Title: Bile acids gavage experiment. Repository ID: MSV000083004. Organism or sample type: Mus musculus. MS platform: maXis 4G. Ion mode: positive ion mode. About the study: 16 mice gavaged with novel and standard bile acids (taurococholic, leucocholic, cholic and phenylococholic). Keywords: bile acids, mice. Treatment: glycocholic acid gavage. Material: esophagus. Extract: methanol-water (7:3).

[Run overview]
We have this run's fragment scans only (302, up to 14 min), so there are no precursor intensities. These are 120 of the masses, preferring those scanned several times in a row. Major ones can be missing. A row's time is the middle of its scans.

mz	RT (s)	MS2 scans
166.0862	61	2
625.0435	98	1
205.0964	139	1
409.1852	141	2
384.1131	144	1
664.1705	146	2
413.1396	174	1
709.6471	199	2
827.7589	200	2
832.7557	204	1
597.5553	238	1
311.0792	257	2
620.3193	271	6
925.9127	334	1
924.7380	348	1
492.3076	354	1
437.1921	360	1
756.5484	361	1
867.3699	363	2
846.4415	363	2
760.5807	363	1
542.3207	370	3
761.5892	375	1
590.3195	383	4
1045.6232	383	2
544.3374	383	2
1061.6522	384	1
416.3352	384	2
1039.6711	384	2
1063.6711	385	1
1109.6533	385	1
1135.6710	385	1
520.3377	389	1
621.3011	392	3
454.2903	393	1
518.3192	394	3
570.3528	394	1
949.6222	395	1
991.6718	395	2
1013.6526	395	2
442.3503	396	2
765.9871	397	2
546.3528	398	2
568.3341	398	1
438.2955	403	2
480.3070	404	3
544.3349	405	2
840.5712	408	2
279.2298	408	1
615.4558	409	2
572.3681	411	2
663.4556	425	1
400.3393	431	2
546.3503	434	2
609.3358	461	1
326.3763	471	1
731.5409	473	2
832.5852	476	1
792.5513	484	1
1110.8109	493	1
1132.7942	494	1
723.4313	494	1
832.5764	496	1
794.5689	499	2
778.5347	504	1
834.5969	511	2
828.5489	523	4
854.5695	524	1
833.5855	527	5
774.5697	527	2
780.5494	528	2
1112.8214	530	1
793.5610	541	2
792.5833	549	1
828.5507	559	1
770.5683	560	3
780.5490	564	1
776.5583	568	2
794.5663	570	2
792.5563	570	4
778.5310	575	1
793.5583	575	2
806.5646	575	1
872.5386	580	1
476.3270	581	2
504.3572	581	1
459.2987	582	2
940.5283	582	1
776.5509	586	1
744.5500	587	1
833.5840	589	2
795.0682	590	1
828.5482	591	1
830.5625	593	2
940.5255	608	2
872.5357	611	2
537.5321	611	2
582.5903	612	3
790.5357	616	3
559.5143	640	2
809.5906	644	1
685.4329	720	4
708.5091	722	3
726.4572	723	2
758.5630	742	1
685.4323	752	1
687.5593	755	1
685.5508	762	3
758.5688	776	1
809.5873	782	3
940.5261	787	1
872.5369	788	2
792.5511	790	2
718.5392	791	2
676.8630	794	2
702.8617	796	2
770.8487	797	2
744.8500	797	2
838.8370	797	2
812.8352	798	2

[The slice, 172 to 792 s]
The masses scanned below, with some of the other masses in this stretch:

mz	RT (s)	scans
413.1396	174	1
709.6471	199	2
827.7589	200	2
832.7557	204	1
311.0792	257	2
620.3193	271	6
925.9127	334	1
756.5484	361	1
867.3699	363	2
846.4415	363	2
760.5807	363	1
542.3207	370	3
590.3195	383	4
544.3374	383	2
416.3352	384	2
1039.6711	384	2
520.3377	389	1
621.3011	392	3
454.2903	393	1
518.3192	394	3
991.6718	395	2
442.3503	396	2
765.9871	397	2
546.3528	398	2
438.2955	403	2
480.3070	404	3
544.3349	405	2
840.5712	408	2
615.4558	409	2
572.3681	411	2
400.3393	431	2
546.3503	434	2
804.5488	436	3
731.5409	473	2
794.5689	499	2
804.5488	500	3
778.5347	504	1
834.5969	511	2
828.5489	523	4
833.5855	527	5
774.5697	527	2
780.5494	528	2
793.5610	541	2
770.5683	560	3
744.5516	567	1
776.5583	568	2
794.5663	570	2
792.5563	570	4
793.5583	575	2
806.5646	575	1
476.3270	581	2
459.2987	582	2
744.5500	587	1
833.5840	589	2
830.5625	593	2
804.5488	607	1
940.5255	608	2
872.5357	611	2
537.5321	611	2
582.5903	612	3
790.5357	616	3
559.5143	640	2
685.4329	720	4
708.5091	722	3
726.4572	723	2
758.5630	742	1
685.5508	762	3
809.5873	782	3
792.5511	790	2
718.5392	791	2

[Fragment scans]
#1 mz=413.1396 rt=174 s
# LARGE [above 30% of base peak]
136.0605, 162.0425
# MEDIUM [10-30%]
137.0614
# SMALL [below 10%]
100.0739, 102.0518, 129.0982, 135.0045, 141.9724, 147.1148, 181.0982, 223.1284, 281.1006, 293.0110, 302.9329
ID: C15H20N6O8, [M+H]+: N6-Threonylcarbamoyladenosine or an isomer (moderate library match). CC(O)C(NC(=O)Nc1ncnc2c1ncn2C1OC(CO)C(O)C1O)C(=O)O. Belongs to Nucleosides, nucleotides, and analogues / Purine nucleosides.
Peak assignments: 136.0605 = C4H10NO4+ | 281.1006 = C10H13N6O4+

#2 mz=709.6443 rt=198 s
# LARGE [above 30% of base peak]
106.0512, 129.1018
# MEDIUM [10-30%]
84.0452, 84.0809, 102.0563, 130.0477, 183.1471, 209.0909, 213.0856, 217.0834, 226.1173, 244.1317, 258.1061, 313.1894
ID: By mass alone: 102.0563 C4H8NO2+, 84.0809 C5H10N+, 84.0452 C4H6NO+. Often a marker: 84.0809 (lysine or pipecolate immonium), 84.0452 (glutamate or glutamine fragment); isomers are possible.

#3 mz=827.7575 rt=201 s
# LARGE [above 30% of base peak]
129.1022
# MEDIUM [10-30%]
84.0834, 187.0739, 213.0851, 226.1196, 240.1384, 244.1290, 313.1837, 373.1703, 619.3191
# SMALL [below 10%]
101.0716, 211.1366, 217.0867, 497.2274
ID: By mass alone: 101.0716 C4H9N2O+.

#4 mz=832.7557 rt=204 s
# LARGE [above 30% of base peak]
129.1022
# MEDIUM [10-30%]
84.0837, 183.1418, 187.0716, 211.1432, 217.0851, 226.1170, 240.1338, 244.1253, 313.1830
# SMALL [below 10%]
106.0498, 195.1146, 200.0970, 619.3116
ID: By mass alone: 106.0498 C3H8NO3+.

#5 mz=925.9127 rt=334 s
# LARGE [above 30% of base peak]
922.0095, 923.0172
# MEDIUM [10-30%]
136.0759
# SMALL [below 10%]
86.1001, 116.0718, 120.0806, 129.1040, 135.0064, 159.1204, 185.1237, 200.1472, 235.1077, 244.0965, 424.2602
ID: By mass alone: 120.0806 C8H10N+, 116.0718 C5H10NO2+.

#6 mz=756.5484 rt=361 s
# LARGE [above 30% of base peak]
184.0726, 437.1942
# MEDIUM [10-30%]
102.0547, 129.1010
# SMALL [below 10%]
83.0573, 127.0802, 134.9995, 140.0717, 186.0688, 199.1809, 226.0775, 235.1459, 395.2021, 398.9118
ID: Level 3: PC 34:3 | C42H78NO8P | [M+H]+. Sum composition; the individual chains are not resolved.
Peak assignments: 102.0547 = C4H8NO2+ | 140.0717 = C7H10NO2+ | 235.1459 = C11H24O3P+

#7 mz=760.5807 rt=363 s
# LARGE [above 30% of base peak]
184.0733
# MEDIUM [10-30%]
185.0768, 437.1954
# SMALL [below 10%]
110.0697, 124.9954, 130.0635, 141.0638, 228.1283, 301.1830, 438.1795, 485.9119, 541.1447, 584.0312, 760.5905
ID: Level 3: PC 34:1 | C42H82NO8P | [M+H]+.

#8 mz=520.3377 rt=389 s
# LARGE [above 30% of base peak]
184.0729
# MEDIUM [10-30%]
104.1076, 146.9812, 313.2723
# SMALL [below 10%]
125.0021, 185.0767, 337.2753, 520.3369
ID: The ion is C26H51NO7P+. (p = 1.00). Class: Glycerophospholipids.
Peak assignments: 104.1076 = C5H14NO+ | 313.2723 = C19H37O3+ | 337.2753 = C21H37O3+ | 520.3369 = C26H51NO7P+ (precursor)

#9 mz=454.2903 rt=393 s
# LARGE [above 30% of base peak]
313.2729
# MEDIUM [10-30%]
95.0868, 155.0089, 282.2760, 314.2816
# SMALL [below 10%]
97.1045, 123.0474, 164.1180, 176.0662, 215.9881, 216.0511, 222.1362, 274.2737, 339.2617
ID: Level 3: LPE 16:0 | C21H44NO7P | [M+H]+. The spectrum gives chain length, not branching or attachment site.
Peak assignments: 95.0868 = C7H11+ | 274.2737 = C16H36NO2+ | 313.2729 = C19H37O3+

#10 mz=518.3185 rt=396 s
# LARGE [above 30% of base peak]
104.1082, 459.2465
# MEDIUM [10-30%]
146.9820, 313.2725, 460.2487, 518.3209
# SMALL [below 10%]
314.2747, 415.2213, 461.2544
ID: Tentative: LPC 16:0 (C24H50NO7P, [M+Na]+). Branching and the place of the chain on the backbone are not determined. (lysophosphatidylcholine).
Peak assignments: 104.1082 = C5H14NO+ | 146.9820 = C2H5NaO4P+ | 313.2725 = C19H37O3+ | 415.2213 = C19H37NaO6P+ | 459.2465 = C21H41NaO7P+ | 518.3209 = C24H50NNaO7P+ (precursor)

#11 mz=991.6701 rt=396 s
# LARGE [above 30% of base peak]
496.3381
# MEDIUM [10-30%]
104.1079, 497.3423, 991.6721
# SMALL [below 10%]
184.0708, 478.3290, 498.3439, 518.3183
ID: Elutes with scan 10, and the two masses fit one molecule, C24H50NO7P, as [M+Na]+ there and [2M+H]+ here. So this ion is probably C48H101N2O14P2+.
Peak assignments: 104.1079 = C5H14NO+ | 991.6721 = C48H101N2O14P2+ (precursor)

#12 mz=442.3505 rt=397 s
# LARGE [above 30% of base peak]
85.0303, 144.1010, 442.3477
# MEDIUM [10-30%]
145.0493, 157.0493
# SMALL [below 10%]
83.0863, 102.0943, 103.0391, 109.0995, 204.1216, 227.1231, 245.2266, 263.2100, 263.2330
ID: By mass alone: 103.0391 C4H7O3+, 83.0863 C6H11+.

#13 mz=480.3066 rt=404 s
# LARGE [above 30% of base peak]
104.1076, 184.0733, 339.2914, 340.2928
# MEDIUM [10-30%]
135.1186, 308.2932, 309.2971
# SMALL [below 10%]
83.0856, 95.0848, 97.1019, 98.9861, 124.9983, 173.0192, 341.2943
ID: The ion is C23H47NO7P+. (p = 1.00). Class: Glycerophospholipids.
Peak assignments: 83.0856 = C6H11+ | 95.0848 = C7H11+ | 97.1019 = C7H13+ | 104.1076 = C5H14NO+ | 308.2932 = C20H38NO+ | 339.2914 = C21H39O3+

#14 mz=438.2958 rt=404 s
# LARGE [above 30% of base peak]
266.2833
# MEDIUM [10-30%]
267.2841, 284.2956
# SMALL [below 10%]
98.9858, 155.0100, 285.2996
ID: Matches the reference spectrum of LPE O-16:1: C21H44NO6P, ion [M+H]+. The chain is known only by its carbons and double bonds. Compound class: ether lysophosphatidylethanolamine.
Peak assignments: 155.0100 = C3H8O5P+ | 266.2833 = C18H36N+ | 284.2956 = C18H38NO+

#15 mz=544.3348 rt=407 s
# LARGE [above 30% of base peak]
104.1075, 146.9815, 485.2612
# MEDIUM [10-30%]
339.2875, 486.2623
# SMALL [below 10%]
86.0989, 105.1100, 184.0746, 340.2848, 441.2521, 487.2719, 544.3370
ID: [M+Na]+ of C26H52NO7P. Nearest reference: LPC 18:1; the fit is partial. Belongs to lysophosphatidylcholine.
Peak assignments: 104.1075 = C5H14NO+ | 146.9815 = C2H5NaO4P+ | 485.2612 = C23H43NaO7P+ | 544.3370 = C26H52NNaO7P+ (precursor)

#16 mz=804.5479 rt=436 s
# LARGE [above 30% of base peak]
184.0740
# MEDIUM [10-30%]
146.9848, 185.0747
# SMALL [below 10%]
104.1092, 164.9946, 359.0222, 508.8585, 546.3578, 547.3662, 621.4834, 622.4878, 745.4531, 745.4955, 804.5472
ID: [M+H]+ of PC 38:7, C46H78NO8P. (p = 0.90).
Peak assignments: 146.9848 = C4H4O4P+ | 546.3578 = C28H53NO7P+ | 804.5472 = C46H79NO8P+ (precursor)

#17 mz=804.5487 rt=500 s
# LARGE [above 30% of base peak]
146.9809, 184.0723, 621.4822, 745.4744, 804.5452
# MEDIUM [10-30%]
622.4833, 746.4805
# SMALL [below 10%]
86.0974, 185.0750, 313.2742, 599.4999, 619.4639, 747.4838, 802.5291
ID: The ion is C44H80NNaO8P+. (p = 0.98). Class: Glycerophospholipids.
Peak assignments: 86.0974 = C5H12N+ | 146.9809 = C2H5NaO4P+ | 745.4744 = C41H71NaO8P+ | 804.5452 = C44H80NNaO8P+ (precursor)

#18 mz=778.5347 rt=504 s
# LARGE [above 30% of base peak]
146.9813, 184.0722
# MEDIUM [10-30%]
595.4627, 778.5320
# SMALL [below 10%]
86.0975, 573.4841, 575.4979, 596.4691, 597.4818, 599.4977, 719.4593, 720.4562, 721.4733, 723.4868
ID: [M+H]+ of PC 36:6, C44H76NO8P. (p = 0.99).
Peak assignments: 720.4562 = C40H67NO8P+ | 778.5320 = C44H77NO8P+ (precursor)

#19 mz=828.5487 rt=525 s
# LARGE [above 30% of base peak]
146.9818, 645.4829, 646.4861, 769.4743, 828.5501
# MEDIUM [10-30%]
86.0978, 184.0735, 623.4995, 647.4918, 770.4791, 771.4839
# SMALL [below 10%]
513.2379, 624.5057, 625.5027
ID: The ion is C46H80NNaO8P+. (p = 0.98). Class: Glycerophospholipids.
Peak assignments: 86.0978 = C5H12N+ | 146.9818 = C2H5NaO4P+ | 769.4743 = C43H71NaO8P+ | 828.5501 = C46H80NNaO8P+ (precursor)

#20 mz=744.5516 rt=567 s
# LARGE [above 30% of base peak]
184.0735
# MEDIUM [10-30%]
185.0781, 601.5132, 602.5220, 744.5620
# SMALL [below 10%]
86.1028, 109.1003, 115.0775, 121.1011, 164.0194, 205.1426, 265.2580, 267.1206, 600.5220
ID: The ion is C41H79NO8P+. (p = 0.99). Class: Glycerophospholipids.
Peak assignments: 109.1003 = C8H13+ | 121.1011 = C9H13+ | 205.1426 = C10H21O4+ | 744.5620 = C41H79NO8P+ (precursor)

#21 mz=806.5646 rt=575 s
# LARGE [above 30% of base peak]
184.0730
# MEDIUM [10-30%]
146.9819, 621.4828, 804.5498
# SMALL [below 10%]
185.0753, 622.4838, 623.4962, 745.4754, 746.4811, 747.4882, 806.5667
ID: Likely formula C46H80NO8P ([M+H]+, ion C46H81NO8P+). (p = 0.94). Class: Glycerophospholipids.
Peak assignments: 621.4828 = C34H70O7P+ | 806.5667 = C46H81NO8P+ (precursor)

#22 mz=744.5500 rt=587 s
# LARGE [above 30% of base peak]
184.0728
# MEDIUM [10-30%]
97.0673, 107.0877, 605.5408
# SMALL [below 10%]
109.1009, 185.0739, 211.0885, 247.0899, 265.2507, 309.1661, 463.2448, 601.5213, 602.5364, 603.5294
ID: The ion is C41H79NO8P+. (p = 1.00). Class: Glycerophospholipids.
Peak assignments: 109.1009 = C8H13+ | 309.1661 = C24H21+ | 463.2448 = C22H40O8P+ | 601.5213 = C39H69O4+

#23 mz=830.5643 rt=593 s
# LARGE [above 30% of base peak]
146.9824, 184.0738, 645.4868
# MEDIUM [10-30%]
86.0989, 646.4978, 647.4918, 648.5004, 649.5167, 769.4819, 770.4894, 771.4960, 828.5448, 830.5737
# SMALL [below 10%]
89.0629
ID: Likely formula C48H80NO8P ([M+H]+, ion C48H81NO8P+). (p = 0.76). Class: Glycerophospholipids.
Peak assignments: 770.4894 = C45H71O8P+• | 771.4960 = C45H72O8P+ | 830.5737 = C48H81NO8P+ (precursor)

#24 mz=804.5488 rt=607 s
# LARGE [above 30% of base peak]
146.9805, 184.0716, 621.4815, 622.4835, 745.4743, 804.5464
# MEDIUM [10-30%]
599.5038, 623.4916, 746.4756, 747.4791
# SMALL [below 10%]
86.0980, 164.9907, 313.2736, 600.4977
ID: The ion is C44H80NNaO8P+. (p = 0.98). Class: Glycerophospholipids.
Peak assignments: 313.2736 = C19H37O3+ | 745.4743 = C41H71NaO8P+

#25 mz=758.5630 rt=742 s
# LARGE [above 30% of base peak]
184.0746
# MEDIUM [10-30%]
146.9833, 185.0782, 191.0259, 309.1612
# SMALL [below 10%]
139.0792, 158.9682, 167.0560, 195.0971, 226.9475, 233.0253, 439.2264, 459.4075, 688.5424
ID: Likely the lipid PC 34:2 (C42H80NO8P, [M+H]+). (p = 0.76).
Peak assignments: 146.9833 = C4H4O4P+ | 158.9682 = CH4O7P+ | 309.1612 = C17H26O3P+

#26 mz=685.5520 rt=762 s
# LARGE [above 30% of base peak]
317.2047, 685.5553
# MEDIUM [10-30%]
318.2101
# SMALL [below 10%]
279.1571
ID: Ion formula probably C45H74NaO3+. This scan alone may not settle the call. Some main peaks are unassigned, so the spectrum may be mixed.

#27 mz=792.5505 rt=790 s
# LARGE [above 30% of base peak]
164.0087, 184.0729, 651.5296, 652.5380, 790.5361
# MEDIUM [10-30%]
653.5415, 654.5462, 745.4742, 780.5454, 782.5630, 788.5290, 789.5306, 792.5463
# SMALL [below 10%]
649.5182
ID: The ion is C45H79NO8P+. (p = 0.98) Class: Glycerophospholipids.

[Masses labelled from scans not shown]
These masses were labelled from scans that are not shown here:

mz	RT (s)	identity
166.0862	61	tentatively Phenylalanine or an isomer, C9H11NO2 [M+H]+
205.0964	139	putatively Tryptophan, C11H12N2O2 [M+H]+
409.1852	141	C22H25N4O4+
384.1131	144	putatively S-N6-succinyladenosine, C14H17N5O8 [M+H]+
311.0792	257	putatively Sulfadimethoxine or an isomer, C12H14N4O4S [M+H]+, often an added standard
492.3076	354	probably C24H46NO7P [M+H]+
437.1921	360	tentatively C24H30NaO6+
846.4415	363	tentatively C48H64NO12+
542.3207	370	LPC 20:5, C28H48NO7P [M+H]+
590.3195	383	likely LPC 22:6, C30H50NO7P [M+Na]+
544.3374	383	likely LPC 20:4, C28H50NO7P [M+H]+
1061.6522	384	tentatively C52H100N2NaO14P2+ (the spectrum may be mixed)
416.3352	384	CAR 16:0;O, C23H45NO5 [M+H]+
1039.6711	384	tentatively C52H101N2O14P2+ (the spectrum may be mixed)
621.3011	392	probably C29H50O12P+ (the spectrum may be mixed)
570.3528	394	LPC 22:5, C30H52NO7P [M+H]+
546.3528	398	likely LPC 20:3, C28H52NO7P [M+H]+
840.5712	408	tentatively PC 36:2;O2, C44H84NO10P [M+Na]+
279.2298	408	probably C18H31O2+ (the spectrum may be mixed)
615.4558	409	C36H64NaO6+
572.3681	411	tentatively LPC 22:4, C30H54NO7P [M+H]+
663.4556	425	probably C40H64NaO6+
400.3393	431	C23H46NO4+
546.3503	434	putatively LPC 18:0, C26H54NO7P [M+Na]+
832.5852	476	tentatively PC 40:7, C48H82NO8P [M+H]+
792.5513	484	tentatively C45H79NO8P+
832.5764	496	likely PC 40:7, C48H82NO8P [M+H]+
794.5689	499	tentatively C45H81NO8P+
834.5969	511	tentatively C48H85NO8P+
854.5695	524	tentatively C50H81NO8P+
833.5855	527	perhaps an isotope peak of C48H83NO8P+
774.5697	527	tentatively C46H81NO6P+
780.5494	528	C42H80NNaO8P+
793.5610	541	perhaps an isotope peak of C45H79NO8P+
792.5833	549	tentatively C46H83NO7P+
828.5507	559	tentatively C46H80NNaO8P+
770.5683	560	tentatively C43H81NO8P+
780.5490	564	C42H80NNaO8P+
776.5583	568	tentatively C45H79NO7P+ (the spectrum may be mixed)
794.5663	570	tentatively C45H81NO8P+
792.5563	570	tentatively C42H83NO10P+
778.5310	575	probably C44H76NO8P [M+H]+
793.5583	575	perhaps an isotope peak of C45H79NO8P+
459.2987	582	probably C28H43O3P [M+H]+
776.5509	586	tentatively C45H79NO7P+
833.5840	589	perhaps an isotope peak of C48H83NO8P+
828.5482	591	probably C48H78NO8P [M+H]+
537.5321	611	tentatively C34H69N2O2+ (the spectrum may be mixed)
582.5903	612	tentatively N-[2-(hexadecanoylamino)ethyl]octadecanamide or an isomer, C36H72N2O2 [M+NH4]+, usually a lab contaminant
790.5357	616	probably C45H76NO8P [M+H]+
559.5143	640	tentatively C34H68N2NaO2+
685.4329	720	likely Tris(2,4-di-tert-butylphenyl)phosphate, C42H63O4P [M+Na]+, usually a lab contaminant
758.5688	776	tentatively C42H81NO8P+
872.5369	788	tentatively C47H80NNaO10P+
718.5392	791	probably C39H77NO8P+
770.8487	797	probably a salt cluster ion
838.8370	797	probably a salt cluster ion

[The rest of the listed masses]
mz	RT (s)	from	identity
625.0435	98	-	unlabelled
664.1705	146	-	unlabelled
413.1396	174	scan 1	tentatively N6-Threonylcarbamoyladenosine or an isomer, C15H20N6O8 [M+H]+
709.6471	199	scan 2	unlabelled
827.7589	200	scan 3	unlabelled
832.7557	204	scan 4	unlabelled
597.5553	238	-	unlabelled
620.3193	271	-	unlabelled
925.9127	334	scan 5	unlabelled
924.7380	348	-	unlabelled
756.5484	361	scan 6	PC 34:3, C42H78NO8P [M+H]+
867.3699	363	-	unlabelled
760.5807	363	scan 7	PC 34:1, C42H82NO8P [M+H]+
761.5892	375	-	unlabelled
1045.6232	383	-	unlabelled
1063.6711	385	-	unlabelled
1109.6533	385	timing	probably [2M+Na]+ of the molecule that gives 544.3374 (likely LPC 20:4)
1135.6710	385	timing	probably [2M+H]+ of the molecule that gives 590.3195 (likely LPC 22:6)
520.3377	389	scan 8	C26H51NO7P+
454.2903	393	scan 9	LPE 16:0, C21H44NO7P [M+H]+
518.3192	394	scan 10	tentatively LPC 16:0 or an isomer, C24H50NO7P [M+Na]+
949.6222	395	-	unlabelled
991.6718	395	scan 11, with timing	probably [2M+H]+ of the molecule that gives 518.3192 (tentatively LPC 16:0 or an isomer)
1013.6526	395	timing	probably [2M+Na]+ of the molecule that gives 518.3192 (tentatively LPC 16:0 or an isomer)
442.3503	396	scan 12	unlabelled
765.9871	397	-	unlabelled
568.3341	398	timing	probably [M+Na]+ of the molecule that gives 546.3528 (likely LPC 20:3)
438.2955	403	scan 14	putatively LPE O-16:1, C21H44NO6P [M+H]+
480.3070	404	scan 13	C23H47NO7P+
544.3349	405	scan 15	tentatively LPC 18:1 or an isomer, C26H52NO7P [M+Na]+
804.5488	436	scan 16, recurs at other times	PC 38:7, C46H78NO8P [M+H]+ (perhaps background, or a peak's tail)
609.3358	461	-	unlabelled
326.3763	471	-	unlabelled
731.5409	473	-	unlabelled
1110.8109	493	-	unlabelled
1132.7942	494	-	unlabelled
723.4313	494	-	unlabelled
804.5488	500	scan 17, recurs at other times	C44H80NNaO8P+ (perhaps background, or a peak's tail)
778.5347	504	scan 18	PC 36:6, C44H76NO8P [M+H]+
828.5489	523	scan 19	C46H80NNaO8P+
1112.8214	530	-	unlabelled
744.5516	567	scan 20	C41H79NO8P+
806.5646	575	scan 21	probably C46H80NO8P [M+H]+
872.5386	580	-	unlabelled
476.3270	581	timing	probably [M+NH4]+ of the molecule that gives 459.2987 (C28H43O3P)
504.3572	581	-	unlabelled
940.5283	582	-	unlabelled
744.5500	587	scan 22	C41H79NO8P+
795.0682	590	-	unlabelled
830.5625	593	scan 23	probably C48H80NO8P [M+H]+
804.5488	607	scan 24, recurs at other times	C44H80NNaO8P+ (perhaps background, or a peak's tail)
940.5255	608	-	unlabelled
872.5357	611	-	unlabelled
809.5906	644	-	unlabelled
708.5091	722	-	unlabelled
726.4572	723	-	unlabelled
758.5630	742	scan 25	likely PC 34:2, C42H80NO8P [M+H]+
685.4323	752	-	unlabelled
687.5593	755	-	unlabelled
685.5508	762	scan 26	tentatively C45H74NaO3+ (the spectrum may be mixed)
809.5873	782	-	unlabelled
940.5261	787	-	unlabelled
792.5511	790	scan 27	C45H79NO8P+
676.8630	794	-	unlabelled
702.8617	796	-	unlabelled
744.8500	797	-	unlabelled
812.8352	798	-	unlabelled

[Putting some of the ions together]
- At 383 s, 2 masses probably come from one molecule, likely LPC 22:6 (C30H50NO7P): 590.3195 [M+Na]+ and 1135.6710 [2M+H]+.
- At 383 s, 2 masses probably come from one molecule, likely LPC 20:4 (C28H50NO7P): 544.3374 [M+H]+ and 1109.6533 [2M+Na]+.
- At 394 s, 3 masses probably come from one molecule, tentatively LPC 16:0 or an isomer (C24H50NO7P): 518.3192 [M+Na]+, 991.6718 [2M+H]+ and 1013.6526 [2M+Na]+.
- At 398 s, 2 masses probably come from one molecule, likely LPC 20:3 (C28H52NO7P): 546.3528 [M+H]+ and 568.3341 [M+Na]+.
- At 582 s, 2 masses probably come from one molecule, C28H43O3P: 459.2987 [M+H]+ and 476.3270 [M+NH4]+.